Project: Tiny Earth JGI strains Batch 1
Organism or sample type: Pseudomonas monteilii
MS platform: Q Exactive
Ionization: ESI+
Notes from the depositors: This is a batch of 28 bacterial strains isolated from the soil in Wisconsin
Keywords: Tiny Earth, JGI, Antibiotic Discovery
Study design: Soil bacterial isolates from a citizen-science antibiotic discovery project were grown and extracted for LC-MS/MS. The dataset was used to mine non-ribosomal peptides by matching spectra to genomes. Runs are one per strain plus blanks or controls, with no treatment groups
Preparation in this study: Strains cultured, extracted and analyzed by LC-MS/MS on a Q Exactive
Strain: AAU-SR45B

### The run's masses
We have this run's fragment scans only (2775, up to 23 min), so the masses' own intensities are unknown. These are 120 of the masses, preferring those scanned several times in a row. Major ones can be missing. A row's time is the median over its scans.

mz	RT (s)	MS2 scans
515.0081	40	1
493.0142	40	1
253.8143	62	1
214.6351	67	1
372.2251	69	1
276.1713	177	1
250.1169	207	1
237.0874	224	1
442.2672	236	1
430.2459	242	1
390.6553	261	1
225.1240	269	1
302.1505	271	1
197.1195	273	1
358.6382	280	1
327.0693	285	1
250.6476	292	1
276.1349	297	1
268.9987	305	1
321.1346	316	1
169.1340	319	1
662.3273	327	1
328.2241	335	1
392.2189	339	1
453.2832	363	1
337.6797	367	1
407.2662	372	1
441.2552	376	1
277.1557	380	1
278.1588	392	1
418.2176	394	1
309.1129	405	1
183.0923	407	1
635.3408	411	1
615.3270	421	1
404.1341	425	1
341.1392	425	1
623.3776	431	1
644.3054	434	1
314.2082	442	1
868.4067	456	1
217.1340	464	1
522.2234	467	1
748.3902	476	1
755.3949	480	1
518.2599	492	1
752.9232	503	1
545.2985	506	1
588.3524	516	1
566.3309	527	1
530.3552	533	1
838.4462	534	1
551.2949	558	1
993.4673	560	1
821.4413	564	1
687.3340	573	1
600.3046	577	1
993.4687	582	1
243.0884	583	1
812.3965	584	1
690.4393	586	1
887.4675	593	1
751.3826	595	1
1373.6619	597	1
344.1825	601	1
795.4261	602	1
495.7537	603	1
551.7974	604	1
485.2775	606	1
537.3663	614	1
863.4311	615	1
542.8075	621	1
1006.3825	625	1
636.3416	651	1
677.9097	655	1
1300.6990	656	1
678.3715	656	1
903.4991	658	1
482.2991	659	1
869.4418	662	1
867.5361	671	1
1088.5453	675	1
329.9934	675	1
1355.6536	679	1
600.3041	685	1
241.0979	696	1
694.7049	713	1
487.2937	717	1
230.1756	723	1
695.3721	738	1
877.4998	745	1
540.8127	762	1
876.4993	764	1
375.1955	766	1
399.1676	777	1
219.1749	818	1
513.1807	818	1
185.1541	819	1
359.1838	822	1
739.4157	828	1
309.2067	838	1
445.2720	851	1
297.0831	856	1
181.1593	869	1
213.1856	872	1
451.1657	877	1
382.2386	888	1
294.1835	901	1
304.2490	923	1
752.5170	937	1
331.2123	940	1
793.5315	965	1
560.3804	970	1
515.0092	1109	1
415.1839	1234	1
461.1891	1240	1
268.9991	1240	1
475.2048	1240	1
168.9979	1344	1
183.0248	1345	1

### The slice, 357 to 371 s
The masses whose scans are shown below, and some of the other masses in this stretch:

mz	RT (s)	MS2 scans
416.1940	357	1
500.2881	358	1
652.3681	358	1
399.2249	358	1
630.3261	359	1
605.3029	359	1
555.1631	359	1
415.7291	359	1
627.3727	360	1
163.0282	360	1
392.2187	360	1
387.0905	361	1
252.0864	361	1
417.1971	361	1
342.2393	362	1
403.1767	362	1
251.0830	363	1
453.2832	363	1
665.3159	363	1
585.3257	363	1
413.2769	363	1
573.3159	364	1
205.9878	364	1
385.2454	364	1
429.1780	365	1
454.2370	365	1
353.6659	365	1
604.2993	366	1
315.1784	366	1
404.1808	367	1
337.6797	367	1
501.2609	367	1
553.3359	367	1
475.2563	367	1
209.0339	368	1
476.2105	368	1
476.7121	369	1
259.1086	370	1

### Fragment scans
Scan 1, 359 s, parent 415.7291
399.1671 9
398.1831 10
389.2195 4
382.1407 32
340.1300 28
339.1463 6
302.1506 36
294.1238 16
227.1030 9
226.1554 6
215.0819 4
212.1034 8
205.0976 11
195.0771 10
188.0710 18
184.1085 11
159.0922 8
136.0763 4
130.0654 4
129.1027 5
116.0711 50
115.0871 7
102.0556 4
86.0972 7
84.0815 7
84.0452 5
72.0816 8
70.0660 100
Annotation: Low-mass fragments fit 159.0922 C10H11N2+, 116.0711 C5H10NO2+, 115.0871 C5H11N2O+, 84.0815 C5H10N+.

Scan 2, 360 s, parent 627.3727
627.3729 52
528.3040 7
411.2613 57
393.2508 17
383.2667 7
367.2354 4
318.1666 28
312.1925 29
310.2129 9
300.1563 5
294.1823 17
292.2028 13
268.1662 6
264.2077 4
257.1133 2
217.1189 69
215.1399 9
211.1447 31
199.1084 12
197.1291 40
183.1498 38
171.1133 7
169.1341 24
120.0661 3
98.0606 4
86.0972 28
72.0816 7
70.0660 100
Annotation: Tentatively CCC(C)C(NC(=O)C1CCCN1C(=O)C(N)C(C)C)C(=O)NC(C(=O)N1CCCC1C(=O)NC(C(=O)O)C(C)O)C(C)O or a related isomer (C29H50N6O9, [M+H]+). Likely class: Polypeptides.
Candidates for C29H50N6O9 [M+H]+, with the chance of each: 0.12 CCC(C)C(NC(=O)C1CCCN1C(=O)C(N)C(C)C)C(=O)NC(C(=O)N1CCCC1C(=O)NC(C(=O)O)C(C)O)C(C)O | 0.03 CC(C)CC(NC(=O)C1CCCN1C(=O)C(N)C(C)C)C(=O)NC(C(=O)N1CCCC1C(=O)NC(C(=O)O)C(C)O)C(C)O (in silico) | 0.85 none of these
Peak formulas, by exact mass: m/z 627.3729 precursor | m/z 528.3040 C24H42N5O8+ (loss of C5H9NO) | m/z 383.2667 C19H35N4O4+ | m/z 367.2354 C18H31N4O4+ | m/z 318.1666 C13H24N3O6+ | m/z 312.1925 C15H26N3O4+ | m/z 310.2129 C16H28N3O3+ | m/z 300.1563 C13H22N3O5+ | m/z 294.1823 C15H24N3O3+ | m/z 292.2028 C16H26N3O2+ | m/z 268.1662 C13H22N3O3+ | m/z 264.2077 C15H26N3O+ | m/z 217.1189 C9H17N2O4+ | m/z 215.1399 C10H19N2O3+ | m/z 211.1447 C11H19N2O2+ | m/z 199.1084 C9H15N2O3+ | m/z 197.1291 C10H17N2O2+ | m/z 183.1498 C10H19N2O+ | m/z 171.1133 C8H15N2O2+ | m/z 169.1341 C9H17N2O+ | m/z 98.0606 C5H8NO+ | m/z 86.0972 C5H12N+ | m/z 72.0816 C4H10N+ | m/z 70.0660 C4H8N+

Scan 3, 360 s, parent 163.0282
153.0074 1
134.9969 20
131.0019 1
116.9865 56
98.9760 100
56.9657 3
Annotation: Likely inorganic or metal-containing ion.

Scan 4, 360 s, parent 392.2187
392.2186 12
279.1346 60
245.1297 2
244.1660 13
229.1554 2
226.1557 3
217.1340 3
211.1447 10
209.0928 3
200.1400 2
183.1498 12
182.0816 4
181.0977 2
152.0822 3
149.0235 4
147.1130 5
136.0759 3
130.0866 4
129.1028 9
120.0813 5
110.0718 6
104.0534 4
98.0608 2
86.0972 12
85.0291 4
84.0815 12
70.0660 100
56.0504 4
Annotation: Tentatively Ile-Pro-Tyr, CCC(C)C(N)C(=O)N1CCCC1C(=O)NC(Cc1ccc(O)cc1)C(=O)O or a related isomer (C20H29N3O5, [M+H]+). Likely class: Carboxylic acids and derivatives.
Candidates for C20H29N3O5 [M+H]+, with the chance of each: 0.29 Ile-Pro-Tyr, CCC(C)C(N)C(=O)N1CCCC1C(=O)NC(Cc1ccc(O)cc1)C(=O)O | 0.15 Leu-Pro-Tyr, CC(C)CC(N)C(=O)N1CCCC1C(=O)NC(Cc1ccc(O)cc1)C(=O)O | 0.56 none of these
Peak formulas, by exact mass: m/z 392.2186 precursor | m/z 279.1346 C14H19N2O4+ (loss of C6H11NO) | m/z 244.1660 C11H22N3O3+ (loss of C9H8O2) | m/z 211.1447 C11H19N2O2+ (loss of C9H11NO3) | m/z 183.1498 C10H19N2O+ | m/z 147.1130 C6H15N2O2+ | m/z 129.1028 C6H13N2O+ | m/z 120.0813 C8H10N+ | m/z 110.0718 C5H8N3+ | m/z 86.0972 C5H12N+ | m/z 85.0291 C4H5O2+ | m/z 84.0815 C5H10N+ | m/z 70.0660 C4H8N+ | m/z 56.0504 C3H6N+

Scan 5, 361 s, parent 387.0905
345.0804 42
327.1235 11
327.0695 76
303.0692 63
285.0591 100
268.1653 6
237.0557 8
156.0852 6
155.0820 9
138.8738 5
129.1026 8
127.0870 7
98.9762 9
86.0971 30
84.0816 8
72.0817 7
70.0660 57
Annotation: Neutral losses: C2H2O to 345.0804, C2H4O2 to 327.0695. Ranked ion formulas (unconfirmed): C23H16ClN2O2+, score 0.88. If right, neutral C23H15ClN2O2, [M+H]+. Under C23H16ClN2O2+: assigned product ions: 345.0804 C21H14ClN2O+, 327.0695 C21H12ClN2+, 303.0692 C19H12ClN2+.

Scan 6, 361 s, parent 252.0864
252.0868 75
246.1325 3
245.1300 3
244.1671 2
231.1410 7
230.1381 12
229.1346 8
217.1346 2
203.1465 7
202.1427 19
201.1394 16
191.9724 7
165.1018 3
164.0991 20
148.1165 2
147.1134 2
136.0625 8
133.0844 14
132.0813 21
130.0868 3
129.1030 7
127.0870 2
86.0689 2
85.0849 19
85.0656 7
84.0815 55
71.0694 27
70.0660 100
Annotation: Low-mass fragments fit 136.0625 C5H6N5+, 132.0813 C9H10N+, 84.0815 C5H10N+. Often a marker: 84.0815 (lysine or pipecolate immonium); isomers are possible.

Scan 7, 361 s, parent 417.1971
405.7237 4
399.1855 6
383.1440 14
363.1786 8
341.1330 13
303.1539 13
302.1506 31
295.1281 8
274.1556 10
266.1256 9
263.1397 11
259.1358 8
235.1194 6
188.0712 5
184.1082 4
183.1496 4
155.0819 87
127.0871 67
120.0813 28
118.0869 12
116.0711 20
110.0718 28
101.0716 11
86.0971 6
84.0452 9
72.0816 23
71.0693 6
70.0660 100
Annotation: Tentatively NC(=O)CC(N)C(=O)N1CCCC1C(=O)NC(Cc1c[nH]c2ccccc12)C(=O)O or a related isomer (C20H25N5O5, [M+H]+). Likely class: Carboxylic acids and derivatives. The selected precursor is its M+1 isotope peak.

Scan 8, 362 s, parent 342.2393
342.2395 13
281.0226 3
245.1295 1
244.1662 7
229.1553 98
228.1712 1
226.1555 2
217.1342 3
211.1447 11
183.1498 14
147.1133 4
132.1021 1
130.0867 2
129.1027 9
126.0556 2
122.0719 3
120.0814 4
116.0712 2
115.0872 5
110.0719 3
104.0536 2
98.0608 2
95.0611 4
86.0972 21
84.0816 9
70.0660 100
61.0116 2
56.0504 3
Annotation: Likely formula C17H31N3O4 ([M+H]+, ion C17H32N3O4+). Likely class: Carboxylic acids and derivatives.
Candidates for C17H31N3O4 [M+H]+, with the chance of each: 0.13 diprotin A, CCC(C)C(N)C(=O)N1CCCC1C(=O)NC(C(=O)O)C(C)CC | 0.05 Ile-Leu-Pro, CCC(C)C(N)C(=O)NC(CC(C)C)C(=O)N1CCCC1C(=O)O | 0.04 Ile-Ile-Pro, CCC(C)C(N)C(=O)NC(C(=O)N1CCCC1C(=O)O)C(C)CC | 0.78 none of these
Peak formulas, by exact mass: m/z 342.2395 precursor | m/z 244.1662 C11H22N3O3+ (loss of C6H10O) | m/z 229.1553 C11H21N2O3+ (loss of C6H11NO) | m/z 211.1447 C11H19N2O2+ (loss of C6H13NO2) | m/z 183.1498 C10H19N2O+ (loss of C7H13NO3) | m/z 129.1027 C6H13N2O+ | m/z 120.0814 C8H10N+ | m/z 115.0872 C5H11N2O+ | m/z 86.0972 C5H12N+ | m/z 84.0816 C5H10N+ | m/z 70.0660 C4H8N+

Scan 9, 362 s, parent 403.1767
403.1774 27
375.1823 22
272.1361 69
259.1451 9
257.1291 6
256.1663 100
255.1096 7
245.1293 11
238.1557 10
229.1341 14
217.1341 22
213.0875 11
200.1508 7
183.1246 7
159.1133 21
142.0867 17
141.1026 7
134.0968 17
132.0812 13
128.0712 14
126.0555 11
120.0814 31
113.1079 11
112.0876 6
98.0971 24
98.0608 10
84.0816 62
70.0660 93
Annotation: Neutral losses: CO to 375.1823. Low-mass fragments fit 159.1133 C7H15N2O2+, 142.0867 C7H12NO2+, 141.1026 C7H13N2O+, 134.0968 C9H12N+, 132.0812 C9H10N+, 128.0712 C6H10NO2+, 126.0555 C6H8NO2+, 120.0814 C8H10N+, 113.1079 C6H13N2+, 112.0876 C5H10N3+, 98.0971 C6H12N+, 98.0608 C5H8NO+, 84.0816 C5H10N+. Often a marker: 120.0814 (phenylalanine immonium), 84.0816 (lysine or pipecolate immonium); isomers are possible.

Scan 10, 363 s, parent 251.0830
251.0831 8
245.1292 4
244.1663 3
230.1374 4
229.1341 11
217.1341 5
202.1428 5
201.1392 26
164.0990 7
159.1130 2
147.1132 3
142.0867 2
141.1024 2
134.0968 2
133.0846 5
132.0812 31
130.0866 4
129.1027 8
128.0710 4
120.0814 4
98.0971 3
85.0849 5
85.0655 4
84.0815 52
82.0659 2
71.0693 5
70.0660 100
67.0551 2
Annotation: Low-mass fragments fit 129.1027 C6H13N2O+, 84.0815 C5H10N+. Often a marker: 84.0815 (lysine or pipecolate immonium); isomers are possible.

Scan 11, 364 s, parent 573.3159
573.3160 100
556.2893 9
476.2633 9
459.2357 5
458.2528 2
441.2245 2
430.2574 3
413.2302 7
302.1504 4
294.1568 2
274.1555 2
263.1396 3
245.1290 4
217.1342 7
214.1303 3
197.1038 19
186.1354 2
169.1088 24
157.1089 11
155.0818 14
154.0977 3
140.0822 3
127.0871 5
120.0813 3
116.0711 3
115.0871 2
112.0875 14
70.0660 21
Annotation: Tentatively NC(N)=NCCCC(N)C(=O)NCC(=O)N1CCCC1C(=O)NC(Cc1ccccc1)C(=O)N1CCCC1C(=O)O or a related isomer (C27H40N8O6, [M+H]+). Likely class: Polypeptides.
Candidates for C27H40N8O6 [M+H]+, with the chance of each: 0.13 NC(N)=NCCCC(N)C(=O)NCC(=O)N1CCCC1C(=O)NC(Cc1ccccc1)C(=O)N1CCCC1C(=O)O | 0.87 none of these
Peak formulas, by exact mass: m/z 573.3160 precursor | m/z 556.2893 C27H38N7O6+ (loss of NH3) | m/z 476.2633 C22H34N7O5+ (loss of C5H7NO) | m/z 459.2357 C22H31N6O5+ (loss of C5H10N2O) | m/z 458.2528 C22H32N7O4+ (loss of C5H9NO2) | m/z 430.2574 C21H32N7O3+ (loss of C6H9NO3) | m/z 413.2302 C21H29N6O3+ (loss of C6H12N2O3) | m/z 302.1504 C16H20N3O3+ | m/z 294.1568 C13H20N5O3+ | m/z 274.1555 C15H20N3O2+ | m/z 263.1396 C14H19N2O3+ | m/z 245.1290 C14H17N2O2+ | m/z 217.1342 C13H17N2O+ | m/z 214.1303 C8H16N5O2+ | m/z 197.1038 C8H13N4O2+ | m/z 186.1354 C7H16N5O+ | m/z 169.1088 C7H13N4O+ | m/z 157.1089 C6H13N4O+ | m/z 155.0818 C7H11N2O2+ | m/z 154.0977 C7H12N3O+ | m/z 140.0822 C6H10N3O+ | m/z 127.0871 C6H11N2O+ | m/z 120.0813 C8H10N+ | m/z 116.0711 C5H10NO2+ | m/z 115.0871 C5H11N2O+ | m/z 112.0875 C5H10N3+ | m/z 70.0660 C4H8N+

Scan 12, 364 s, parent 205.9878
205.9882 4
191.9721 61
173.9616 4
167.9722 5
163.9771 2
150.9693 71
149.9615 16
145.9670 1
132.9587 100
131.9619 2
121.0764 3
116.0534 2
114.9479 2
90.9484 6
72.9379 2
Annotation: Likely inorganic or metal-containing ion.

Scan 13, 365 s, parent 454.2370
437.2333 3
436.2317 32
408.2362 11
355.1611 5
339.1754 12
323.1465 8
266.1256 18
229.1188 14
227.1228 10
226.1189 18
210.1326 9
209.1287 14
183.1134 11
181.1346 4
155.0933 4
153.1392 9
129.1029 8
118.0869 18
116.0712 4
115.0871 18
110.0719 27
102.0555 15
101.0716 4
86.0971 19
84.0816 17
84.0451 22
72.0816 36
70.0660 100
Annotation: Low-mass fragments fit 153.1392 C9H17N2+, 129.1029 C6H13N2O+, 118.0869 C5H12NO2+, 115.0871 C5H11N2O+, 110.0719 C5H8N3+, 102.0555 C4H8NO2+, 86.0971 C5H12N+, 84.0451 C4H6NO+. Often a marker: 110.0719 (histidine immonium), 86.0971 (leucine or isoleucine immonium), 84.0451 (glutamate or glutamine fragment); isomers are possible.

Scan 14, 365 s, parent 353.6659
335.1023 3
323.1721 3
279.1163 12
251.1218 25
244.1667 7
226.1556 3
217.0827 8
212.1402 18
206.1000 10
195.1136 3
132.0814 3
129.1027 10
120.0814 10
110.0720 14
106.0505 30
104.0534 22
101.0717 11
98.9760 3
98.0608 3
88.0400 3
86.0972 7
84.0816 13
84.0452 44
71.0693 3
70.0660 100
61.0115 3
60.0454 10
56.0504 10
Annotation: Low-mass fragments fit 129.1027 C6H13N2O+, 120.0814 C8H10N+, 110.0720 C5H8N3+, 106.0505 C3H8NO3+, 101.0717 C4H9N2O+, 84.0816 C5H10N+, 84.0452 C4H6NO+. Often a marker: 84.0452 (glutamate or glutamine fragment); isomers are possible.

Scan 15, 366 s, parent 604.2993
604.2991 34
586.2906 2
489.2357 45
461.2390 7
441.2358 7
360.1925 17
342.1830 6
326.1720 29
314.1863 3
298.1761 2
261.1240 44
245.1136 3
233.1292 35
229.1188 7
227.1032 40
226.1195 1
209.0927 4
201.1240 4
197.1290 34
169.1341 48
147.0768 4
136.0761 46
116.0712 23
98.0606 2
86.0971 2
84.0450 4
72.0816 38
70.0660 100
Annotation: [M+H]+ of C29H41N5O9; probably beta-casochemotide-1, CC(C)C(NC(=O)C1CCCN1C(=O)C(N)Cc1ccc(O)cc1)C(=O)NC(CCC(=O)O)C(=O)N1CCCC1C(=O)O or a near isomer. Likely class: Polypeptides.
Peak formulas, by exact mass: m/z 604.2991 precursor | m/z 489.2357 C24H33N4O7+ (loss of C5H9NO2) | m/z 441.2358 C20H33N4O7+ (loss of C9H9NO2) | m/z 360.1925 C19H26N3O4+ | m/z 342.1830 C19H24N3O3+ | m/z 326.1720 C15H24N3O5+ | m/z 261.1240 C14H17N2O3+ | m/z 233.1292 C13H17N2O2+ | m/z 229.1188 C10H17N2O4+ | m/z 227.1032 C10H15N2O4+ | m/z 201.1240 C9H17N2O3+ | m/z 197.1290 C10H17N2O2+ | m/z 169.1341 C9H17N2O+ | m/z 136.0761 C8H10NO+ | m/z 116.0712 C5H10NO2+ | m/z 72.0816 C4H10N+ | m/z 70.0660 C4H8N+

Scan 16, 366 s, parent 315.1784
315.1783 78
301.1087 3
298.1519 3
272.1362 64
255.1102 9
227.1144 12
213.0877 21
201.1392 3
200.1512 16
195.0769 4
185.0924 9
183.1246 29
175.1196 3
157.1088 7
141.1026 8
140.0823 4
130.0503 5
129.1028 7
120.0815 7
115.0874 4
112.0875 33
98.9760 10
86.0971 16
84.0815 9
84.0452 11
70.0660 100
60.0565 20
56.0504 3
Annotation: Likely formula C12H22N6O4 ([M+H]+, ion C12H23N6O4+).
Peak formulas, by exact mass: m/z 315.1783 precursor | m/z 272.1362 C10H18N5O4+ (loss of C2H5N) | m/z 255.1102 C10H15N4O4+ (loss of C2H8N2) | m/z 227.1144 C9H15N4O3+ (loss of C3H8N2O) | m/z 213.0877 C9H13N2O4+ (loss of C3H10N4) | m/z 200.1512 C8H18N5O+ (loss of C4H5NO3) | m/z 195.0769 C9H11N2O3+ (loss of C3H12N4O) | m/z 185.0924 C8H13N2O3+ (loss of C4H10N4O) | m/z 183.1246 C8H15N4O+ (loss of C4H8N2O3) | m/z 157.1088 C6H13N4O+ (loss of C6H10N2O3) | m/z 141.1026 C7H13N2O+ (loss of C5H10N4O3) | m/z 130.0503 C5H8NO3+ (loss of C7H15N5O) | m/z 129.1028 C6H13N2O+ (loss of C6H10N4O3) | m/z 120.0815 C8H10N+ (loss of C4H13N5O4) | m/z 115.0874 C5H11N2O+ | m/z 112.0875 C5H10N3+ | m/z 86.0971 C5H12N+ | m/z 84.0815 C5H10N+ | m/z 84.0452 C4H6NO+ | m/z 70.0660 C4H8N+

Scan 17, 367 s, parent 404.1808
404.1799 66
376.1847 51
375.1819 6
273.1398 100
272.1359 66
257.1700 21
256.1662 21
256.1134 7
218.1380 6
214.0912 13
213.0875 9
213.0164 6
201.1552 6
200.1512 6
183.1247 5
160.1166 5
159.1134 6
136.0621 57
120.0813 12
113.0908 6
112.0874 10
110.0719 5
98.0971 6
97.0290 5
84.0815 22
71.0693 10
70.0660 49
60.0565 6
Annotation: Ion formula C18H27N3NaO6+; adduct and structure open. This ion alone may not settle the call.
Peak formulas, by exact mass: m/z 404.1799 precursor | m/z 376.1847 C17H27N3NaO5+ (loss of CO) | m/z 256.1662 C12H22N3O3+ (loss of C6H5NaO3) | m/z 213.0875 C9H13N2O4+ (loss of C9H14NNaO2) | m/z 213.0164 C10H6NaO4+ (loss of C8H21N3O2) | m/z 159.1134 C7H15N2O2+ | m/z 120.0813 C8H10N+ | m/z 112.0874 C5H10N3+ | m/z 110.0719 C5H8N3+ | m/z 98.0971 C6H12N+ | m/z 97.0290 C5H5O2+ | m/z 84.0815 C5H10N+ | m/z 70.0660 C4H8N+

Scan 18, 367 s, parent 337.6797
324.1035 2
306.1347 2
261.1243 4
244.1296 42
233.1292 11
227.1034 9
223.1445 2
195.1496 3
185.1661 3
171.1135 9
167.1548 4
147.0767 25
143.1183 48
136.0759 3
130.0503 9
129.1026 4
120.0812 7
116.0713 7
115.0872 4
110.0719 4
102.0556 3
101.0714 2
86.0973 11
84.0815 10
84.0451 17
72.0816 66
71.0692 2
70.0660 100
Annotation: Low-mass fragments fit 130.0503 C5H8NO3+, 120.0812 C8H10N+, 116.0713 C5H10NO2+, 84.0815 C5H10N+, 84.0451 C4H6NO+. Often a marker: 84.0451 (glutamate or glutamine fragment); isomers are possible.

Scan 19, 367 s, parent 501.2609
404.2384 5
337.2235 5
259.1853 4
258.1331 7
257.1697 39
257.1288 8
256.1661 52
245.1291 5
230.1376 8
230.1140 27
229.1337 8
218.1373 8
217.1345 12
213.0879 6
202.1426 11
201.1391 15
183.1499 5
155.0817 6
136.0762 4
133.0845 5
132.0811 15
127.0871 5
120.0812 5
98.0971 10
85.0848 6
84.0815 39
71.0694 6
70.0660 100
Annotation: Low-mass fragments fit 155.0817 C7H11N2O2+, 132.0811 C9H10N+, 120.0812 C8H10N+, 98.0971 C6H12N+, 84.0815 C5H10N+. Often a marker: 84.0815 (lysine or pipecolate immonium); isomers are possible.

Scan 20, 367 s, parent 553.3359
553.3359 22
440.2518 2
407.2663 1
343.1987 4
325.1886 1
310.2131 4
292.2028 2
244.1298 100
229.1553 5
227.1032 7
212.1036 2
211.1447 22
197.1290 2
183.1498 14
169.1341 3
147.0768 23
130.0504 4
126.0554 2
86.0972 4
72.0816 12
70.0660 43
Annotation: Tentatively CC(C)CC(N)C(=O)N1CCCC1C(=O)NC(C(=O)N1CCCC1C(=O)NC(CCC(N)=O)C(=O)O)C(C)C or a related isomer (C26H44N6O7, [M+H]+).
Candidates for C26H44N6O7 [M+H]+, with the chance of each: 0.33 CC(C)CC(N)C(=O)N1CCCC1C(=O)NC(C(=O)N1CCCC1C(=O)NC(CCC(N)=O)C(=O)O)C(C)C | 0.67 none of these
Peak formulas, by exact mass: m/z 553.3359 precursor | m/z 310.2131 C16H28N3O3+ | m/z 244.1298 C10H18N3O4+ | m/z 229.1553 C11H21N2O3+ | m/z 227.1032 C10H15N2O4+ | m/z 211.1447 C11H19N2O2+ | m/z 183.1498 C10H19N2O+ | m/z 147.0768 C5H11N2O3+ | m/z 72.0816 C4H10N+ | m/z 70.0660 C4H8N+

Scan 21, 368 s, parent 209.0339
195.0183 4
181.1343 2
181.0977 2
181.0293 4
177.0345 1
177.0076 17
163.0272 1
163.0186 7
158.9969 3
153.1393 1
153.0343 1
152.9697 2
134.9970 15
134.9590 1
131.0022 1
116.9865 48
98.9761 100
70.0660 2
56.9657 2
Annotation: Likely calcium adduct ion: CaC5H13O6+.

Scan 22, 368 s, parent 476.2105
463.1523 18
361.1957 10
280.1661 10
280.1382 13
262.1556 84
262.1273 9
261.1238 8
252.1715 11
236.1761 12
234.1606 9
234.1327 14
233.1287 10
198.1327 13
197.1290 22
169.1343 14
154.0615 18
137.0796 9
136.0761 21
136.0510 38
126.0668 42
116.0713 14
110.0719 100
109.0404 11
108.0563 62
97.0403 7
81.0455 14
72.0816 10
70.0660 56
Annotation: Low-mass fragments fit 169.1343 C9H17N2O+, 154.0615 C6H8N3O2+, 136.0761 C8H10NO+, 126.0668 C5H8N3O+, 116.0713 C5H10NO2+, 110.0719 C5H8N3+, 109.0404 C5H5N2O+, 108.0563 C5H6N3+, 97.0403 C4H5N2O+. Often a marker: 136.0761 (tyrosine immonium), 110.0719 (histidine immonium); isomers are possible.

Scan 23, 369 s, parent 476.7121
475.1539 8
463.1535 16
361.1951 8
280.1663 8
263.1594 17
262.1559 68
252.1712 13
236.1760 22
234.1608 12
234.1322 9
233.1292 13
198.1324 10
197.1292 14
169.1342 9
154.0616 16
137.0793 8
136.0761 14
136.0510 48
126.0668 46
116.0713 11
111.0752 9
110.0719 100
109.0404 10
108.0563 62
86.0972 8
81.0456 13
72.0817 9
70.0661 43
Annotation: Low-mass fragments fit 169.1342 C9H17N2O+, 154.0616 C6H8N3O2+, 136.0761 C8H10NO+, 126.0668 C5H8N3O+, 116.0713 C5H10NO2+, 110.0719 C5H8N3+, 109.0404 C5H5N2O+, 108.0563 C5H6N3+, 86.0972 C5H12N+. Often a marker: 110.0719 (histidine immonium); isomers are possible.

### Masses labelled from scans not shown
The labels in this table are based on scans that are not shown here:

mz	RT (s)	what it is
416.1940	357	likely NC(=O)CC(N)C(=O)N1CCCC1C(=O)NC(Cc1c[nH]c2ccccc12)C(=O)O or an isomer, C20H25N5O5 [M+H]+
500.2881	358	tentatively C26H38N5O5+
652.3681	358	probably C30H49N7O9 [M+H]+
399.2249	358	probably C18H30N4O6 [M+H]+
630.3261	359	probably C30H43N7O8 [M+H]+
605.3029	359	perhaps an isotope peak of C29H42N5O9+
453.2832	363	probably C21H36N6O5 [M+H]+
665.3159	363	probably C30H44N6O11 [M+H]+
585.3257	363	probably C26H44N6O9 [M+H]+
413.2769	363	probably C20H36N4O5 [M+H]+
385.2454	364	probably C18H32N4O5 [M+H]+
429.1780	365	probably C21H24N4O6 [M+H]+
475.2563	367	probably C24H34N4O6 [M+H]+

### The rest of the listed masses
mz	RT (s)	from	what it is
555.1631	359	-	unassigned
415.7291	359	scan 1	unassigned
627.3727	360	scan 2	tentatively CCC(C)C(NC(=O)C1CCCN1C(=O)C(N)C(C)C)C(=O)NC(C(=O)N1CCCC1C(=O)NC(C(=O)O)C(C)O)C(C)O or an isomer, C29H50N6O9 [M+H]+
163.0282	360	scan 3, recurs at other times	probably an inorganic or metal-containing ion (perhaps background, or a peak's tail)
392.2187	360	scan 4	tentatively Ile-Pro-Tyr or an isomer, C20H29N3O5 [M+H]+
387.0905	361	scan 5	unassigned
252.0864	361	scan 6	unassigned
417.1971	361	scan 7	perhaps an isotope peak of C20H26N5O5+
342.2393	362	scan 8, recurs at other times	probably C17H31N3O4 [M+H]+ (perhaps background, or a peak's tail)
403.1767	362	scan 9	unassigned
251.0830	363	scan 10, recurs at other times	unassigned (perhaps background, or a peak's tail)
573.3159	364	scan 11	tentatively NC(N)=NCCCC(N)C(=O)NCC(=O)N1CCCC1C(=O)NC(Cc1ccccc1)C(=O)N1CCCC1C(=O)O or an isomer, C27H40N8O6 [M+H]+
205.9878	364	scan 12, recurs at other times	probably an inorganic or metal-containing ion (perhaps background, or a peak's tail)
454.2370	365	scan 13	unassigned
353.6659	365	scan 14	unassigned
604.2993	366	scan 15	likely beta-casochemotide-1 or an isomer, C29H41N5O9 [M+H]+
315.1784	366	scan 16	probably C12H22N6O4 [M+H]+
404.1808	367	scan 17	probably C18H27N3NaO6+
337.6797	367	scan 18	unassigned
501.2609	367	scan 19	unassigned
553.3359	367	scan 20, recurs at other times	tentatively CC(C)CC(N)C(=O)N1CCCC1C(=O)NC(C(=O)N1CCCC1C(=O)NC(CCC(N)=O)C(=O)O)C(C)C or an isomer, C26H44N6O7 [M+H]+ (perhaps background, or a peak's tail)
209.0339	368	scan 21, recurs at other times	probably a calcium adduct ion (perhaps background, or a peak's tail)
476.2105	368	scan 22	unassigned
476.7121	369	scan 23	unassigned
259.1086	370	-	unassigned